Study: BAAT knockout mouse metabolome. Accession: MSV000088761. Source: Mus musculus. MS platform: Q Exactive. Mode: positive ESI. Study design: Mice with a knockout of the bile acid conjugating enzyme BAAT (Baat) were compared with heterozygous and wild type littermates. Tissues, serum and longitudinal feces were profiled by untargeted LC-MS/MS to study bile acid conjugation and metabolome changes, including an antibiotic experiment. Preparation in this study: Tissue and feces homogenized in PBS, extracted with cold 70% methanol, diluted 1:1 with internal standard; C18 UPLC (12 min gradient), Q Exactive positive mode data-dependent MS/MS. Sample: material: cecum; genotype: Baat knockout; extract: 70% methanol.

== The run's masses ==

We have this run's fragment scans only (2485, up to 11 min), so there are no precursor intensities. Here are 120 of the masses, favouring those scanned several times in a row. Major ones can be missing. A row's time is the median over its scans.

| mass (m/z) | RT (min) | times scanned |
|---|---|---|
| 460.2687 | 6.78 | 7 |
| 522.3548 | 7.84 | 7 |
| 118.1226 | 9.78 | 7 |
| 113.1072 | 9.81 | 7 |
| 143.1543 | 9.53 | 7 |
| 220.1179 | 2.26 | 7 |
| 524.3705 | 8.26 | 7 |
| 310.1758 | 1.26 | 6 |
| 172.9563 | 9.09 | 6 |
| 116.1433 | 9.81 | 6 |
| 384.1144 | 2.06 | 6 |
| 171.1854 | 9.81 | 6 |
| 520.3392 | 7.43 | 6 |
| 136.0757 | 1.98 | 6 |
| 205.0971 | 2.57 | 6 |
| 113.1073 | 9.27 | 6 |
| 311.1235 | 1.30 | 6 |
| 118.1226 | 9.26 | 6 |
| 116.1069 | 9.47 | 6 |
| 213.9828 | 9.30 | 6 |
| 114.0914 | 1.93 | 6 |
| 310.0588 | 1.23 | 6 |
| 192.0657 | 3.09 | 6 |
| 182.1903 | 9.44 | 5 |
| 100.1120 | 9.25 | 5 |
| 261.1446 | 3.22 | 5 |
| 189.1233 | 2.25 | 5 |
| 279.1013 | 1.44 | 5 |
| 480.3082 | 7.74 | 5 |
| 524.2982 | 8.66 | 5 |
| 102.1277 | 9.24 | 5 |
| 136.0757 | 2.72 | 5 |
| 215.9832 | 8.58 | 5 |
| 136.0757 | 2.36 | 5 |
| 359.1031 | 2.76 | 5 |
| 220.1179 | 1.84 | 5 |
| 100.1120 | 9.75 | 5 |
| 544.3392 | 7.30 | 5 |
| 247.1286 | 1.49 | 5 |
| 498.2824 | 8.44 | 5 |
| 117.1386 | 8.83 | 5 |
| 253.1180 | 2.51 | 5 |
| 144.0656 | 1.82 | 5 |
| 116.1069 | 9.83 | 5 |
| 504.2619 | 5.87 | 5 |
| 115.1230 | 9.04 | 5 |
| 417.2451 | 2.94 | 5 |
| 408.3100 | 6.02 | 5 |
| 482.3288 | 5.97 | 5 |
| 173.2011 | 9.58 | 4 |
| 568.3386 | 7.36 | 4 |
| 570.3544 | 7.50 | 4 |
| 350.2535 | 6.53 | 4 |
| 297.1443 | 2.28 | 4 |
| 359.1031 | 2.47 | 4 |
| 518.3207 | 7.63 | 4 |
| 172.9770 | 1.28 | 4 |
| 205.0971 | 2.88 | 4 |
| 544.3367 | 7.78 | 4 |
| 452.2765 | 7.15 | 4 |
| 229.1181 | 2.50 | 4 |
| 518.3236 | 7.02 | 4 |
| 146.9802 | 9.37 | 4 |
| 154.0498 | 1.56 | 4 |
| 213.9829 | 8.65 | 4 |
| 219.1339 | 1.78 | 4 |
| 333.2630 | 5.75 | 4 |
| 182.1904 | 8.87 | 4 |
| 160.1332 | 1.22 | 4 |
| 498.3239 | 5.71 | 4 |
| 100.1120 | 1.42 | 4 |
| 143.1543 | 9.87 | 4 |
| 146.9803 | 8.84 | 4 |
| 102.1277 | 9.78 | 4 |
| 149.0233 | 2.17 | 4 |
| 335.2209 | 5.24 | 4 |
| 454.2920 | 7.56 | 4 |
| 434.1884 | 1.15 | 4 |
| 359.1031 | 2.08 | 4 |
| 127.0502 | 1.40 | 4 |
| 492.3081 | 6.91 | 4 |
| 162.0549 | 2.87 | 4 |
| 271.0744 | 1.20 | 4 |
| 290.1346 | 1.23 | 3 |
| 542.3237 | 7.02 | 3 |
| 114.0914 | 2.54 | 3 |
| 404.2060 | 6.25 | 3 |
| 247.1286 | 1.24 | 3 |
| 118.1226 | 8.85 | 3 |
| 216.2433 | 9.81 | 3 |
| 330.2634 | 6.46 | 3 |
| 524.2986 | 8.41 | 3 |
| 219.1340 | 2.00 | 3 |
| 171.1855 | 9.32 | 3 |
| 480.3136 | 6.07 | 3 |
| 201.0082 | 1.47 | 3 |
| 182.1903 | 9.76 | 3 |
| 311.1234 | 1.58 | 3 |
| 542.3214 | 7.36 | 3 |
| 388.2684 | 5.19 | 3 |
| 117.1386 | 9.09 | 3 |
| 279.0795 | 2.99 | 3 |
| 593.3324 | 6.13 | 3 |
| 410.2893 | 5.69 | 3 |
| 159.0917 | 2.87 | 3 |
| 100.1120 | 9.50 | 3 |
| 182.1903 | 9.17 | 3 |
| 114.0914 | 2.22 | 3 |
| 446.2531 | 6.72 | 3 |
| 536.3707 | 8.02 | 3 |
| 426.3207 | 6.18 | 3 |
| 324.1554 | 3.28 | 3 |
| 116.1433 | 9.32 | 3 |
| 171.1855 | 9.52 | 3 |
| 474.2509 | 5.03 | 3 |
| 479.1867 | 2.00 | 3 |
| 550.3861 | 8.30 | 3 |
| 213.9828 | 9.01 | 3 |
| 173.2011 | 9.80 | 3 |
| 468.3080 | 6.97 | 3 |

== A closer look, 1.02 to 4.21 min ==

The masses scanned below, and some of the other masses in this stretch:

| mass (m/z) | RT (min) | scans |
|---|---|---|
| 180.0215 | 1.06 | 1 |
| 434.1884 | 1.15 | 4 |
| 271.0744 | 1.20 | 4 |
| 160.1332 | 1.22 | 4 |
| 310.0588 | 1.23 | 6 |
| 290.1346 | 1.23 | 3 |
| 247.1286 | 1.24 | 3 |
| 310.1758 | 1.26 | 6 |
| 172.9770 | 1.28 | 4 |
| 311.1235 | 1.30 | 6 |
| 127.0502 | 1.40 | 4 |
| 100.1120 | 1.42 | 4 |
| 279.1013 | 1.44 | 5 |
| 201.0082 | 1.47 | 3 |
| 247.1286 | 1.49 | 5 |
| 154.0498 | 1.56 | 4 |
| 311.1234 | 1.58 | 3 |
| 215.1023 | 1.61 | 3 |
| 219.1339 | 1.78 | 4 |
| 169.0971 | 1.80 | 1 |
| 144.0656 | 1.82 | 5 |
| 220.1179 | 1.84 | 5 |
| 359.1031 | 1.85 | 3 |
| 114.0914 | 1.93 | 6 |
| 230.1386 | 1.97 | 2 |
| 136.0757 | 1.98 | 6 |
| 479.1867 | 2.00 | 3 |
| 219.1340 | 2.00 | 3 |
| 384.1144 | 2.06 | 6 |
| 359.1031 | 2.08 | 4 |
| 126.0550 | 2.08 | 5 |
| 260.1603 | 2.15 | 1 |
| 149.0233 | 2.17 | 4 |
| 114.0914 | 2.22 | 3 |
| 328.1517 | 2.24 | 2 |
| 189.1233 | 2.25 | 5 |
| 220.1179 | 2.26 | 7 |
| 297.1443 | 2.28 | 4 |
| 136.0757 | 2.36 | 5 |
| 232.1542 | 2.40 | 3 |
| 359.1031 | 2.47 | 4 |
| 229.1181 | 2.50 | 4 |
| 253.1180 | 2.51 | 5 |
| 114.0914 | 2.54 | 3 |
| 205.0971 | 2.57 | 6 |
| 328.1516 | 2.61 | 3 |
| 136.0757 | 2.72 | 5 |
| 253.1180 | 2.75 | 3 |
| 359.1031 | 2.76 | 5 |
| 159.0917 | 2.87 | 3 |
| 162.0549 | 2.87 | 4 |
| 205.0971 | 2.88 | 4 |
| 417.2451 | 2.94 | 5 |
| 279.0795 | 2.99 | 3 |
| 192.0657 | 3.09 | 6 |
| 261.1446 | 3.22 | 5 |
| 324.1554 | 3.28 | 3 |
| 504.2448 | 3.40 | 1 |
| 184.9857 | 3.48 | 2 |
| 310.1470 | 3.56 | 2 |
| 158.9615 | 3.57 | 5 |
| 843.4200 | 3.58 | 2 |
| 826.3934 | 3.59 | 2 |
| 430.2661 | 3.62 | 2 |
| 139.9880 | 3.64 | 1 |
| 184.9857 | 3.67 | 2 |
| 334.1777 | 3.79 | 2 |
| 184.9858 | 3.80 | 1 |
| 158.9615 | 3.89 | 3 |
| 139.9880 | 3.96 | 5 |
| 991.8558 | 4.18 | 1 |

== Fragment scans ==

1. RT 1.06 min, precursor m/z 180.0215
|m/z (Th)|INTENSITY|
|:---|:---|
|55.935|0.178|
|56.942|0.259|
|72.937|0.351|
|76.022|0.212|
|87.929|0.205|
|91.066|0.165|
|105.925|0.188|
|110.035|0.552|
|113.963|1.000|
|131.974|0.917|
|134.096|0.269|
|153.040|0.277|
Reads as inorganic or metal-containing ion. Confidence 0.65.

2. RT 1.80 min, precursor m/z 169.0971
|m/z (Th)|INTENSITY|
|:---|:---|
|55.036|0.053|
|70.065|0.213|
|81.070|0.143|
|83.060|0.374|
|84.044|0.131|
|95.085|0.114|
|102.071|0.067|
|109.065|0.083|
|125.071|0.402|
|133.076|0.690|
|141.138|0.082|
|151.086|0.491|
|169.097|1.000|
The ion is C8H13N2O2+. Confidence 0.95.
Fragment ions:
m/z 70.065 C4H8N+
m/z 81.070 C6H9+
m/z 83.060 C4H7N2+
m/z 84.044 C4H6NO+
m/z 95.085 C7H11+
m/z 109.065 C7H9O+
m/z 125.071 C6H9N2O+
m/z 133.076 C8H9N2+
m/z 151.086 C8H11N2O+
m/z 169.097 C8H13N2O2+ (precursor)

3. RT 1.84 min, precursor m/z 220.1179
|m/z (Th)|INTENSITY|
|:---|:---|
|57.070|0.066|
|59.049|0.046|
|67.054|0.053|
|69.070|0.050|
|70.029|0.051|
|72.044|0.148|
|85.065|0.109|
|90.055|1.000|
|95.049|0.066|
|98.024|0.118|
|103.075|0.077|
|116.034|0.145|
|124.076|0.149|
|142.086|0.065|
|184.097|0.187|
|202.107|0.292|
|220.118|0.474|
[M+H]+, C9H17NO5, CC(C)(CO)C(O)C(=O)NCCC(=O)O, pantothenic acid [level 2] Isomers are not excluded. Class: Organic oxygen compounds / Organooxygen compounds.
Fragment ions:
m/z 57.070 C4H9+
m/z 59.049 C3H7O+
m/z 67.054 C5H7+
m/z 69.070 C5H9+
m/z 70.029 C3H4NO+
m/z 72.044 C3H6NO+
m/z 85.065 C5H9O+
m/z 90.055 C3H8NO2+
m/z 95.049 C6H7O+
m/z 98.024 C4H4NO2+
m/z 103.075 C5H11O2+ (piece *C(O)C(C)(C)CO)
m/z 116.034 C4H6NO3+ (piece *C(=O)NCCC(=O)O)
m/z 124.076 C7H10NO+
m/z 142.086 C7H12NO2+
m/z 184.097 C9H14NO3+
m/z 202.107 C9H16NO4+
m/z 220.118 C9H18NO5+ (precursor)

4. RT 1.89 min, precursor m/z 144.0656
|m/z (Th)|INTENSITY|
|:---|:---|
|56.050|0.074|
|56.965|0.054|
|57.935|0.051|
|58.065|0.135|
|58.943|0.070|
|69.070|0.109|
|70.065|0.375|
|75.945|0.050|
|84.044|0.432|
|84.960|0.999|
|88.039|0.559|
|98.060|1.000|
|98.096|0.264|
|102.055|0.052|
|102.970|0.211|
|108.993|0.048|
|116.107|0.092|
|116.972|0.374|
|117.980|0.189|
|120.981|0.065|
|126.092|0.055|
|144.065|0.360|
The ion is C6H10NO3+. Confidence 0.99. Likely class: Carboxylic acids and derivatives.
Fragment ions:
m/z 56.050 C3H6N+
m/z 58.065 C3H8N+
m/z 69.070 C5H9+
m/z 70.065 C4H8N+
m/z 84.044 C4H6NO+
m/z 88.039 C3H6NO2+
m/z 98.060 C5H8NO+
m/z 102.055 C4H8NO2+
m/z 144.065 C6H10NO3+ (precursor)

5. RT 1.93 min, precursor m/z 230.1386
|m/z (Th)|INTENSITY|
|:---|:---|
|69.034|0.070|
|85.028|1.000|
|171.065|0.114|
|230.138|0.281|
Lipid: CAR 4:1 (C11H19NO4, [M+H]+).
Fragment ions:
m/z 69.034 C4H5O+
m/z 85.028 C4H5O2+
m/z 171.065 C8H11O4+
m/z 230.138 C11H20NO4+ (precursor)

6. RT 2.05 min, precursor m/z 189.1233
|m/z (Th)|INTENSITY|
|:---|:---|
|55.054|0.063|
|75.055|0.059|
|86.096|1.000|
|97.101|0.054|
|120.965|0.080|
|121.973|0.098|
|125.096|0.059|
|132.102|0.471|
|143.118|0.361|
Likely formula C8H16N2O3 ([M+H]+, ion C8H17N2O3+). Confidence 0.96. Likely class: Carboxylic acids and derivatives.
Fragment ions:
m/z 55.054 C4H7+
m/z 75.055 C2H7N2O+
m/z 86.096 C5H12N+
m/z 97.101 C7H13+
m/z 132.102 C6H14NO2+
m/z 143.118 C7H15N2O+
Ranked candidates for C8H16N2O3 [M+H]+:
Gly-Ile, CCC(C)C(NC(=O)CN)C(=O)O (15%)
Gly-Leu, CC(C)CC(NC(=O)CN)C(=O)O (12%)
not listed (73%)

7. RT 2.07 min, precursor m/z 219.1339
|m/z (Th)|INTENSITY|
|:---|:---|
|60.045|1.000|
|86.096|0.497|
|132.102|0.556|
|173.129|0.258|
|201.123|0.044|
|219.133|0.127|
[M+H]+, C9H18N2O4, CC(C)CC(NC(=O)C(N)CO)C(=O)O, Serylleucine [level 2] Isomers are not excluded.
Fragment ions:
m/z 60.045 C2H6NO+
m/z 86.096 C5H12N+
m/z 132.102 C6H14NO2+
m/z 173.129 C8H17N2O2+
m/z 201.123 C9H17N2O3+
m/z 219.133 C9H19N2O4+ (precursor)

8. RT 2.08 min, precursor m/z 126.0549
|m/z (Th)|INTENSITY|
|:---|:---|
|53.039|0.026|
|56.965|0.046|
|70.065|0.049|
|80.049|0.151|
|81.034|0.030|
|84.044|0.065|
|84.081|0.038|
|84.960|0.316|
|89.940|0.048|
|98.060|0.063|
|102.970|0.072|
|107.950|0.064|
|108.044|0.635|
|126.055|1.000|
The ion is C6H8NO2+. Confidence 1.00.
Fragment ions:
m/z 53.039 C4H5+
m/z 70.065 C4H8N+
m/z 80.049 C5H6N+
m/z 81.034 C5H5O+
m/z 84.044 C4H6NO+
m/z 98.060 C5H8NO+
m/z 108.044 C6H6NO+
m/z 126.055 C6H8NO2+ (precursor)
Ranked candidates for C6H7NO2 [M+H]+:
4-Aminocatechol, Nc1ccc(O)c(O)c1 (16%)
4-aminobenzene-1,3-diol, Nc1ccc(O)cc1O (6%)
CC(=O)c1cc[nH]c1O (in silico) (3%)
not listed (75%)

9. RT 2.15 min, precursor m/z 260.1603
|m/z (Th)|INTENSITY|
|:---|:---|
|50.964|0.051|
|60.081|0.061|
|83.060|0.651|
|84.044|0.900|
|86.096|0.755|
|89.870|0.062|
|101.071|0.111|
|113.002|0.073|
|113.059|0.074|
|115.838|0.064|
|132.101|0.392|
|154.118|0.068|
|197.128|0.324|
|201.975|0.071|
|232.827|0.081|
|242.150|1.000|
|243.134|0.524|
Likely formula C11H21N3O4 ([M+H]+, ion C11H22N3O4+). Confidence 0.95. Likely class: Carboxylic acids and derivatives.
Fragment ions:
m/z 60.081 C3H10N+
m/z 83.060 C4H7N2+
m/z 84.044 C4H6NO+
m/z 86.096 C5H12N+
m/z 101.071 C4H9N2O+
m/z 113.059 C6H9O2+
m/z 132.101 C6H14NO2+
m/z 197.128 C10H17N2O2+
m/z 242.150 C11H20N3O3+
m/z 243.134 C11H19N2O4+
Ranked candidates for C11H21N3O4 [M+H]+:
Gln-Ile, CCC(C)C(NC(=O)C(N)CCC(N)=O)C(=O)O (10%)
Gln-Leu, CC(C)CC(NC(=O)C(N)CCC(N)=O)C(=O)O (6%)
not listed (84%)

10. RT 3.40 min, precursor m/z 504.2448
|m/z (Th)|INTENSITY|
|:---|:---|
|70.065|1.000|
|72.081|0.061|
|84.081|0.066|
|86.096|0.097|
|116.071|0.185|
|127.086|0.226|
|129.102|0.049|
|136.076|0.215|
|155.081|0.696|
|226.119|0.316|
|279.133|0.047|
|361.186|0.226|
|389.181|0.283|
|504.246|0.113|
Tentative composition C24H34N5O7+. Confidence 0.81.
Fragment ions:
m/z 70.065 C4H8N+
m/z 72.081 C4H10N+
m/z 84.081 C5H10N+
m/z 86.096 C5H12N+
m/z 116.071 C5H10NO2+
m/z 127.086 C6H11N2O+
m/z 129.102 C6H13N2O+
m/z 136.076 C8H10NO+
m/z 155.081 C7H11N2O2+
m/z 226.119 C10H16N3O3+
m/z 361.186 C18H25N4O4+
m/z 389.181 C19H25N4O5+
m/z 504.246 C24H34N5O7+ (precursor)

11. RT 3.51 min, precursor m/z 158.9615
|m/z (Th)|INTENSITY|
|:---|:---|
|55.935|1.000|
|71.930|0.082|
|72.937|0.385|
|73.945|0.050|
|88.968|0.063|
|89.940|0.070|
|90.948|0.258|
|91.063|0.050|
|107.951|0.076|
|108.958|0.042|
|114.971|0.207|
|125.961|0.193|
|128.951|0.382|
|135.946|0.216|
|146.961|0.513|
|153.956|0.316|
Reads as salt cluster ion. Confidence 0.80.

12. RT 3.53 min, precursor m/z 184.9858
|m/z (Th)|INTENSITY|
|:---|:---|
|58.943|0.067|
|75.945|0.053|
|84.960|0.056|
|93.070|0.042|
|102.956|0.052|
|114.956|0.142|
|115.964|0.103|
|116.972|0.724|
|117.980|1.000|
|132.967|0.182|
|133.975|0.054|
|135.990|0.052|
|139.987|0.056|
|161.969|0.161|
Reads as inorganic or metal-containing ion. Confidence 0.80.

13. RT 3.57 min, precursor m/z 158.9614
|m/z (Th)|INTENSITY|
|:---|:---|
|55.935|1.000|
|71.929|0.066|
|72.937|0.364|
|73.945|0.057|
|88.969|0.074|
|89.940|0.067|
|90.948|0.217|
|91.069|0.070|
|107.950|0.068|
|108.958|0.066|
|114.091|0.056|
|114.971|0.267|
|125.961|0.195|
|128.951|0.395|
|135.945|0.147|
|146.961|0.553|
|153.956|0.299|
Reads as salt cluster ion. Confidence 0.80.

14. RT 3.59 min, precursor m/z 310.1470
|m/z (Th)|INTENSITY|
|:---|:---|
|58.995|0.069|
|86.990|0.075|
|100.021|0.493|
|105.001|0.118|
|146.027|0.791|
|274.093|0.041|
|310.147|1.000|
Candidate ion formulas, none certain: C16H24NO3S+ 0.89. Top candidate: [M+H]+ of C16H23NO3S. Assuming C16H24NO3S+: assigned ions: 146.027 C5H8NO2S+, 105.001 C3H5O2S+, 100.021 C4H6NS+, 86.990 C3H3OS+, 58.995 C2H3S+.

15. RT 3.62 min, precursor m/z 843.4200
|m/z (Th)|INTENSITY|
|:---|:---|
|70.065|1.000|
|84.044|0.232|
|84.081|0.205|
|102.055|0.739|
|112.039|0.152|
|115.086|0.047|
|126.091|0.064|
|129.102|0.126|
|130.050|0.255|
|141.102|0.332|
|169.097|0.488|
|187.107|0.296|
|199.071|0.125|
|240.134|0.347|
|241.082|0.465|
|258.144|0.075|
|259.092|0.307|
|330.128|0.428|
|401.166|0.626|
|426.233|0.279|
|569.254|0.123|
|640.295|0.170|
Tentative composition C35H59N10O14+. This ion alone may not settle the call. Confidence 0.80.
Fragment ions:
m/z 70.065 C4H8N+
m/z 84.044 C4H6NO+
m/z 84.081 C5H10N+
m/z 102.055 C4H8NO2+
m/z 112.039 C5H6NO2+
m/z 115.086 C5H11N2O+
m/z 126.091 C7H12NO+
m/z 129.102 C6H13N2O+
m/z 130.050 C5H8NO3+
m/z 141.102 C7H13N2O+
m/z 169.097 C8H13N2O2+
m/z 187.107 C8H15N2O3+
m/z 199.071 C8H11N2O4+
m/z 240.134 C11H18N3O3+
m/z 241.082 C10H13N2O5+
m/z 258.144 C11H20N3O4+
m/z 259.092 C10H15N2O6+

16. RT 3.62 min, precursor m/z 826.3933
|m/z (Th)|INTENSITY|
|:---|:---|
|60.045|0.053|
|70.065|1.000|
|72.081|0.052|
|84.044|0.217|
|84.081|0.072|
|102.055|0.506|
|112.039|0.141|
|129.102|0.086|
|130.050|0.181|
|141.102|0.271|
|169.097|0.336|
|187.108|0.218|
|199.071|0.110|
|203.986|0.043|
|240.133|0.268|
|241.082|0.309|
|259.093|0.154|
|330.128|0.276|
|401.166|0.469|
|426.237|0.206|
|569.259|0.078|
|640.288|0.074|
Likely formula C35H55N9O14 ([M+H]+, ion C35H56N9O14+). Confidence 0.83.
Fragment ions:
m/z 60.045 C2H6NO+
m/z 70.065 C4H8N+
m/z 72.081 C4H10N+
m/z 84.044 C4H6NO+
m/z 84.081 C5H10N+
m/z 102.055 C4H8NO2+
m/z 112.039 C5H6NO2+
m/z 129.102 C6H13N2O+
m/z 130.050 C5H8NO3+
m/z 141.102 C7H13N2O+
m/z 169.097 C8H13N2O2+
m/z 187.108 C8H15N2O3+
m/z 199.071 C8H11N2O4+
m/z 240.133 C9H16N6O2+•
m/z 426.237 C20H28N9O2+
Ranked candidates for C35H55N9O14 [M+H]+:
CC(=O)NC(CO)C(=O)NC(CCC(=O)O)C(=O)NC(C)C(=O)NC(C)C(=O)N1CCCC1C(=O)NC(C)C(=O)NC(C)C(=O)N1CCCC1C(=O)NC(C)C(=O)O (in silico) (21%)
not listed (79%)

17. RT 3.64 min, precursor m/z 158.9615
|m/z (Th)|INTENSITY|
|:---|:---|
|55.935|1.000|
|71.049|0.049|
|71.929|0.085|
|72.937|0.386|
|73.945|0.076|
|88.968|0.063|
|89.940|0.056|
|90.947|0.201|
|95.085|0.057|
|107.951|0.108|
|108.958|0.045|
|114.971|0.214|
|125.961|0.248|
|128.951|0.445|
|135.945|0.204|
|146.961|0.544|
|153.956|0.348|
Reads as salt cluster ion. Confidence 0.80.

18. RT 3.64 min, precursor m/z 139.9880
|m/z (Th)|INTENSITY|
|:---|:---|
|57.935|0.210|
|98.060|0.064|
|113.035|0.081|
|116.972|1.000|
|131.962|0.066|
Reads as inorganic or metal-containing ion. A better scan would help confirm this. Confidence 0.78.

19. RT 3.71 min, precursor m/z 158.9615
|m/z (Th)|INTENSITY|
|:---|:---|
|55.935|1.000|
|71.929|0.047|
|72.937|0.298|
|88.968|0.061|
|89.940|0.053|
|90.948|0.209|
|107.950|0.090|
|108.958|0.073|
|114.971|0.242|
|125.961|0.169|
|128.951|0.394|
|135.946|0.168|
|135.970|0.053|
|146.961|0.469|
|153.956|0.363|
Reads as salt cluster ion. Confidence 0.80.

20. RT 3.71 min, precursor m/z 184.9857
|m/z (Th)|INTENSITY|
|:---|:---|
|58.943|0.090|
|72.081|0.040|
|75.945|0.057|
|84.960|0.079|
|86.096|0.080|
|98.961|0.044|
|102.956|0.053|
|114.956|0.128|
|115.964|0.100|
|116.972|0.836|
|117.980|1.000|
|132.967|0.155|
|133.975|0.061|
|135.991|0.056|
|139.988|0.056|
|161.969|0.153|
Reads as inorganic or metal-containing ion. Confidence 0.80.

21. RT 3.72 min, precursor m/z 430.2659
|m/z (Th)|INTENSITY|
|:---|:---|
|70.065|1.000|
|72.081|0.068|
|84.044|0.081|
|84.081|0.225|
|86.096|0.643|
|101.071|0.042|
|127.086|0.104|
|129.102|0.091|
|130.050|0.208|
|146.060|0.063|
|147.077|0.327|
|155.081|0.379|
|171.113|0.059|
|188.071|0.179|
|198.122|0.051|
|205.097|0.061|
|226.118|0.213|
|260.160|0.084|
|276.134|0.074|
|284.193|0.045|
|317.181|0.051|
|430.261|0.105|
Likely formula C19H35N5O6 ([M+H]+, ion C19H36N5O6+). A better scan would help confirm this. Confidence 0.87.
Fragment ions:
m/z 70.065 C4H8N+
m/z 72.081 C4H10N+
m/z 84.044 C4H6NO+
m/z 84.081 C5H10N+
m/z 86.096 C5H12N+
m/z 101.071 C4H9N2O+
m/z 127.086 C6H11N2O+
m/z 129.102 C6H13N2O+
m/z 130.050 C5H8NO3+
m/z 146.060 C9H8NO+
m/z 147.077 C5H11N2O3+
m/z 155.081 C7H11N2O2+
m/z 171.113 C8H15N2O2+
m/z 188.071 C11H10NO2+
m/z 205.097 C11H13N2O2+
m/z 226.118 C10H16N3O3+
m/z 260.160 C11H22N3O4+
m/z 284.193 C9H26N5O5+
m/z 317.181 C13H25N4O5+
m/z 430.261 C19H36N5O6+ (precursor)

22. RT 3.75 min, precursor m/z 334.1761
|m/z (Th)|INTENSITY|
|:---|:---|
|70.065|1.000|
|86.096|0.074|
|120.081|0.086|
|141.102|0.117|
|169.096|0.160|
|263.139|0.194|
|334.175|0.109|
[M+H]+ of C17H23N3O4; probably Ala-Pro-Phe, CC(N)C(=O)N1CCCC1C(=O)NC(Cc1ccccc1)C(=O)O or a near isomer. Confidence 0.74. Likely class: Polypeptides.
Fragment ions:
m/z 70.065 C4H8N+
m/z 86.096 C5H12N+
m/z 120.081 C8H10N+
m/z 141.102 C7H13N2O+
m/z 169.096 C8H13N2O2+
m/z 263.139 C14H19N2O3+
m/z 334.175 C17H24N3O4+ (precursor)

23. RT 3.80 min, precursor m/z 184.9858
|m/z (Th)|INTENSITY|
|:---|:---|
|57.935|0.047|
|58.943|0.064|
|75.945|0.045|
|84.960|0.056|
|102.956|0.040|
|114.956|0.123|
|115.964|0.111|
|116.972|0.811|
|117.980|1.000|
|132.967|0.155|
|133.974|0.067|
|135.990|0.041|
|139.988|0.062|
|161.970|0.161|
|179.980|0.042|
Reads as inorganic or metal-containing ion. Confidence 0.80.

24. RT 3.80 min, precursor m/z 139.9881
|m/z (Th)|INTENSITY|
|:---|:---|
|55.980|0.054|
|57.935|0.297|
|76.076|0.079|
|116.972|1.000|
Reads as inorganic or metal-containing ion. Confidence 0.65.

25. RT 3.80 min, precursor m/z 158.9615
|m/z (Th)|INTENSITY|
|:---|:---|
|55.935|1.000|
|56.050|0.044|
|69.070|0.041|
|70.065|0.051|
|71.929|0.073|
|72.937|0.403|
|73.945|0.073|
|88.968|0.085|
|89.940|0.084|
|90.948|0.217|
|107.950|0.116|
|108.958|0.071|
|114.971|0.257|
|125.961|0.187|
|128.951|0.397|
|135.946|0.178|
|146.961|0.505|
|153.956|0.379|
Reads as salt cluster ion. Confidence 0.80.

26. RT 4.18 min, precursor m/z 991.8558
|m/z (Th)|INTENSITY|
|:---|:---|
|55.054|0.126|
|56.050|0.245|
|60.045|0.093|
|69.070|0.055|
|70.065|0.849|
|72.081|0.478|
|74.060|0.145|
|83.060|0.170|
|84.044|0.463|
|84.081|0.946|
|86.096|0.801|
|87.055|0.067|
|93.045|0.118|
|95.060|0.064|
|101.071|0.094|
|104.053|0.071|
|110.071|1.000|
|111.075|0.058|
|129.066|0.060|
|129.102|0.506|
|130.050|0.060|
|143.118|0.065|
Fragments with one fitting formula: 143.118 C7H15N2O+, 130.050 C5H8NO3+, 129.102 C6H13N2O+, 129.066 C5H9N2O2+, 110.071 C5H8N3+, 101.071 C4H9N2O+, 95.060 C5H7N2+, 93.045 C5H5N2+, 87.055 C3H7N2O+, 86.096 C5H12N+, 84.081 C5H10N+, 84.044 C4H6NO+, 83.060 C4H7N2+, 74.060 C3H8NO+, 72.081 C4H10N+, 70.065 C4H8N+, 69.070 C5H9+, 60.045 C2H6NO+, 56.050 C3H6N+, 55.054 C4H7+.

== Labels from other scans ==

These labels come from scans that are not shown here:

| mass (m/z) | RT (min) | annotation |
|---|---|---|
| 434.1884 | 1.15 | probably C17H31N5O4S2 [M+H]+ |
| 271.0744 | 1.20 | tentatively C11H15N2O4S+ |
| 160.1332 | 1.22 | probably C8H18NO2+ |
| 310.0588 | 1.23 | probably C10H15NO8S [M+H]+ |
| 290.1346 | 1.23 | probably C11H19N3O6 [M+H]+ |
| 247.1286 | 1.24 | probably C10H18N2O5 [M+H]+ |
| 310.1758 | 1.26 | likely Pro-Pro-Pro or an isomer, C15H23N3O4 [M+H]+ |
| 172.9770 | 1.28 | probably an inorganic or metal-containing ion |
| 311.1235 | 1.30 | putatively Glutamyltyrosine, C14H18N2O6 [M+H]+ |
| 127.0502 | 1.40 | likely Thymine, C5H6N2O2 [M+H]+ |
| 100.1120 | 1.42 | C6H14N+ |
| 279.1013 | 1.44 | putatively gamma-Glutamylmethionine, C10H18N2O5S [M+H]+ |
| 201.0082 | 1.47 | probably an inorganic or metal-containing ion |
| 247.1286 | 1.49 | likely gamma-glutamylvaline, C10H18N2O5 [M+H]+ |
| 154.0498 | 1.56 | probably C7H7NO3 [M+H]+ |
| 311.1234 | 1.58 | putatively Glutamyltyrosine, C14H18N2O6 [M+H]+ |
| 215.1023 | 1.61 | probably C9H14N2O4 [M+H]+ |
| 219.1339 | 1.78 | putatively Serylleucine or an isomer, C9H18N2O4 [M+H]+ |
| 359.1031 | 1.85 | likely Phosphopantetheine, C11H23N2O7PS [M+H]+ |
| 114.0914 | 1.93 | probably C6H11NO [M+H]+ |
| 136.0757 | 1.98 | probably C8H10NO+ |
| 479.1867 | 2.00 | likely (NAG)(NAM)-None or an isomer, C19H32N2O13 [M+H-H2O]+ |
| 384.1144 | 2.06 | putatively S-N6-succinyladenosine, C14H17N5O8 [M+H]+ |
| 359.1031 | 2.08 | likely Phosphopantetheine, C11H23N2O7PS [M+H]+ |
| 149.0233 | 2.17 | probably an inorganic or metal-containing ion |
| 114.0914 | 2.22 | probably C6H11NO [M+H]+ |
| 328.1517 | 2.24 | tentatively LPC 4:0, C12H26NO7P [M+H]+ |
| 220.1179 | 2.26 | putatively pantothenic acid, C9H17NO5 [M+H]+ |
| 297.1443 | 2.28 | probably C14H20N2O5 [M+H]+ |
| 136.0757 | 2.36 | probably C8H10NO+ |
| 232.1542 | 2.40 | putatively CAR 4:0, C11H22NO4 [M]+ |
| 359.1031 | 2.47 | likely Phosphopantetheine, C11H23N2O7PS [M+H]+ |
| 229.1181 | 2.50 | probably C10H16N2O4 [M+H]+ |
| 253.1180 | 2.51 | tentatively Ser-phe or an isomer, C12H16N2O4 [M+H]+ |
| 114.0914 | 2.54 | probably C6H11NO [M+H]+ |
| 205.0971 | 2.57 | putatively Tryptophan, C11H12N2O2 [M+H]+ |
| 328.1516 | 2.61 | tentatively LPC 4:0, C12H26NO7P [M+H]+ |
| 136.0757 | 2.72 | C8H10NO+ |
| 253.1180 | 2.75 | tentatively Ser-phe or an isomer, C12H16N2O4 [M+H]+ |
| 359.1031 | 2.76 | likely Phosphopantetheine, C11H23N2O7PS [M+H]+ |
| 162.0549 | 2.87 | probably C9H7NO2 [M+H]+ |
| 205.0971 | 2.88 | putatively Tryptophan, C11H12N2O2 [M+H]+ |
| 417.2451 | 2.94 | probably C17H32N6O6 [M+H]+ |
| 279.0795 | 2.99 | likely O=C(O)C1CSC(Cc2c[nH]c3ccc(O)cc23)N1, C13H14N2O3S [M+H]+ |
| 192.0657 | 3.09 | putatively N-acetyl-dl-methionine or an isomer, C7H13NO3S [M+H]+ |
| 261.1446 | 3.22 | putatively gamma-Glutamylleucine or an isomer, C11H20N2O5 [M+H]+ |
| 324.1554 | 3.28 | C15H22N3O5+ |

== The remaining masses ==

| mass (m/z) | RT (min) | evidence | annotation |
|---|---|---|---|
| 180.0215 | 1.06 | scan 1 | probably an inorganic or metal-containing ion |
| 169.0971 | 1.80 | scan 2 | C8H13N2O2+ |
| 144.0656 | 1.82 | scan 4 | C6H10NO3+ |
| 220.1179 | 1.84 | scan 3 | putatively pantothenic acid, C9H17NO5 [M+H]+ |
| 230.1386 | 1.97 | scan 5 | CAR 4:1, C11H19NO4 [M+H]+ |
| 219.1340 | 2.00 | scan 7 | putatively Serylleucine or an isomer, C9H18N2O4 [M+H]+ |
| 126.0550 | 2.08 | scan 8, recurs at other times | C6H8NO2+ (perhaps background, or a peak's tail) |
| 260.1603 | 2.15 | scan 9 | probably C11H21N3O4 [M+H]+ |
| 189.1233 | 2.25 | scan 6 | probably C8H16N2O3 [M+H]+ |
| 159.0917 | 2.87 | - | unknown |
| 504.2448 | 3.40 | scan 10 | tentatively C24H34N5O7+ |
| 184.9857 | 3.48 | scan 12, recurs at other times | probably an inorganic or metal-containing ion (perhaps background, or a peak's tail) |
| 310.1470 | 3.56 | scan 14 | unknown |
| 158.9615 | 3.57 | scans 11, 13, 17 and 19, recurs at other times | probably a salt cluster ion (perhaps background, or a peak's tail) |
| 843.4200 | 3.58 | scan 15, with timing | probably [M+NH4]+ of the molecule that gives 826.3934 (C35H55N9O14) |
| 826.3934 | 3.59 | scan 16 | probably C35H55N9O14 [M+H]+ |
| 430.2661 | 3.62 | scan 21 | probably C19H35N5O6 [M+H]+ |
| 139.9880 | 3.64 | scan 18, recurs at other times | probably an inorganic or metal-containing ion (perhaps background, or a peak's tail) |
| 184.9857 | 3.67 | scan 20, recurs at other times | probably an inorganic or metal-containing ion (perhaps background, or a peak's tail) |
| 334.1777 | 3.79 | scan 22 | likely Ala-Pro-Phe or an isomer, C17H23N3O4 [M+H]+ |
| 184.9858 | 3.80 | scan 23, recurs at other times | probably an inorganic or metal-containing ion (perhaps background, or a peak's tail) |
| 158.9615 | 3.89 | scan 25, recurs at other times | probably a salt cluster ion (perhaps background, or a peak's tail) |
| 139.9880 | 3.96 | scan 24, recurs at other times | probably an inorganic or metal-containing ion (perhaps background, or a peak's tail) |
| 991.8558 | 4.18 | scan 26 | unknown |

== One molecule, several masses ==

- At 3.59 min, 2 masses probably come from one molecule, C35H55N9O14: 826.3934 [M+H]+ and 843.4200 [M+NH4]+.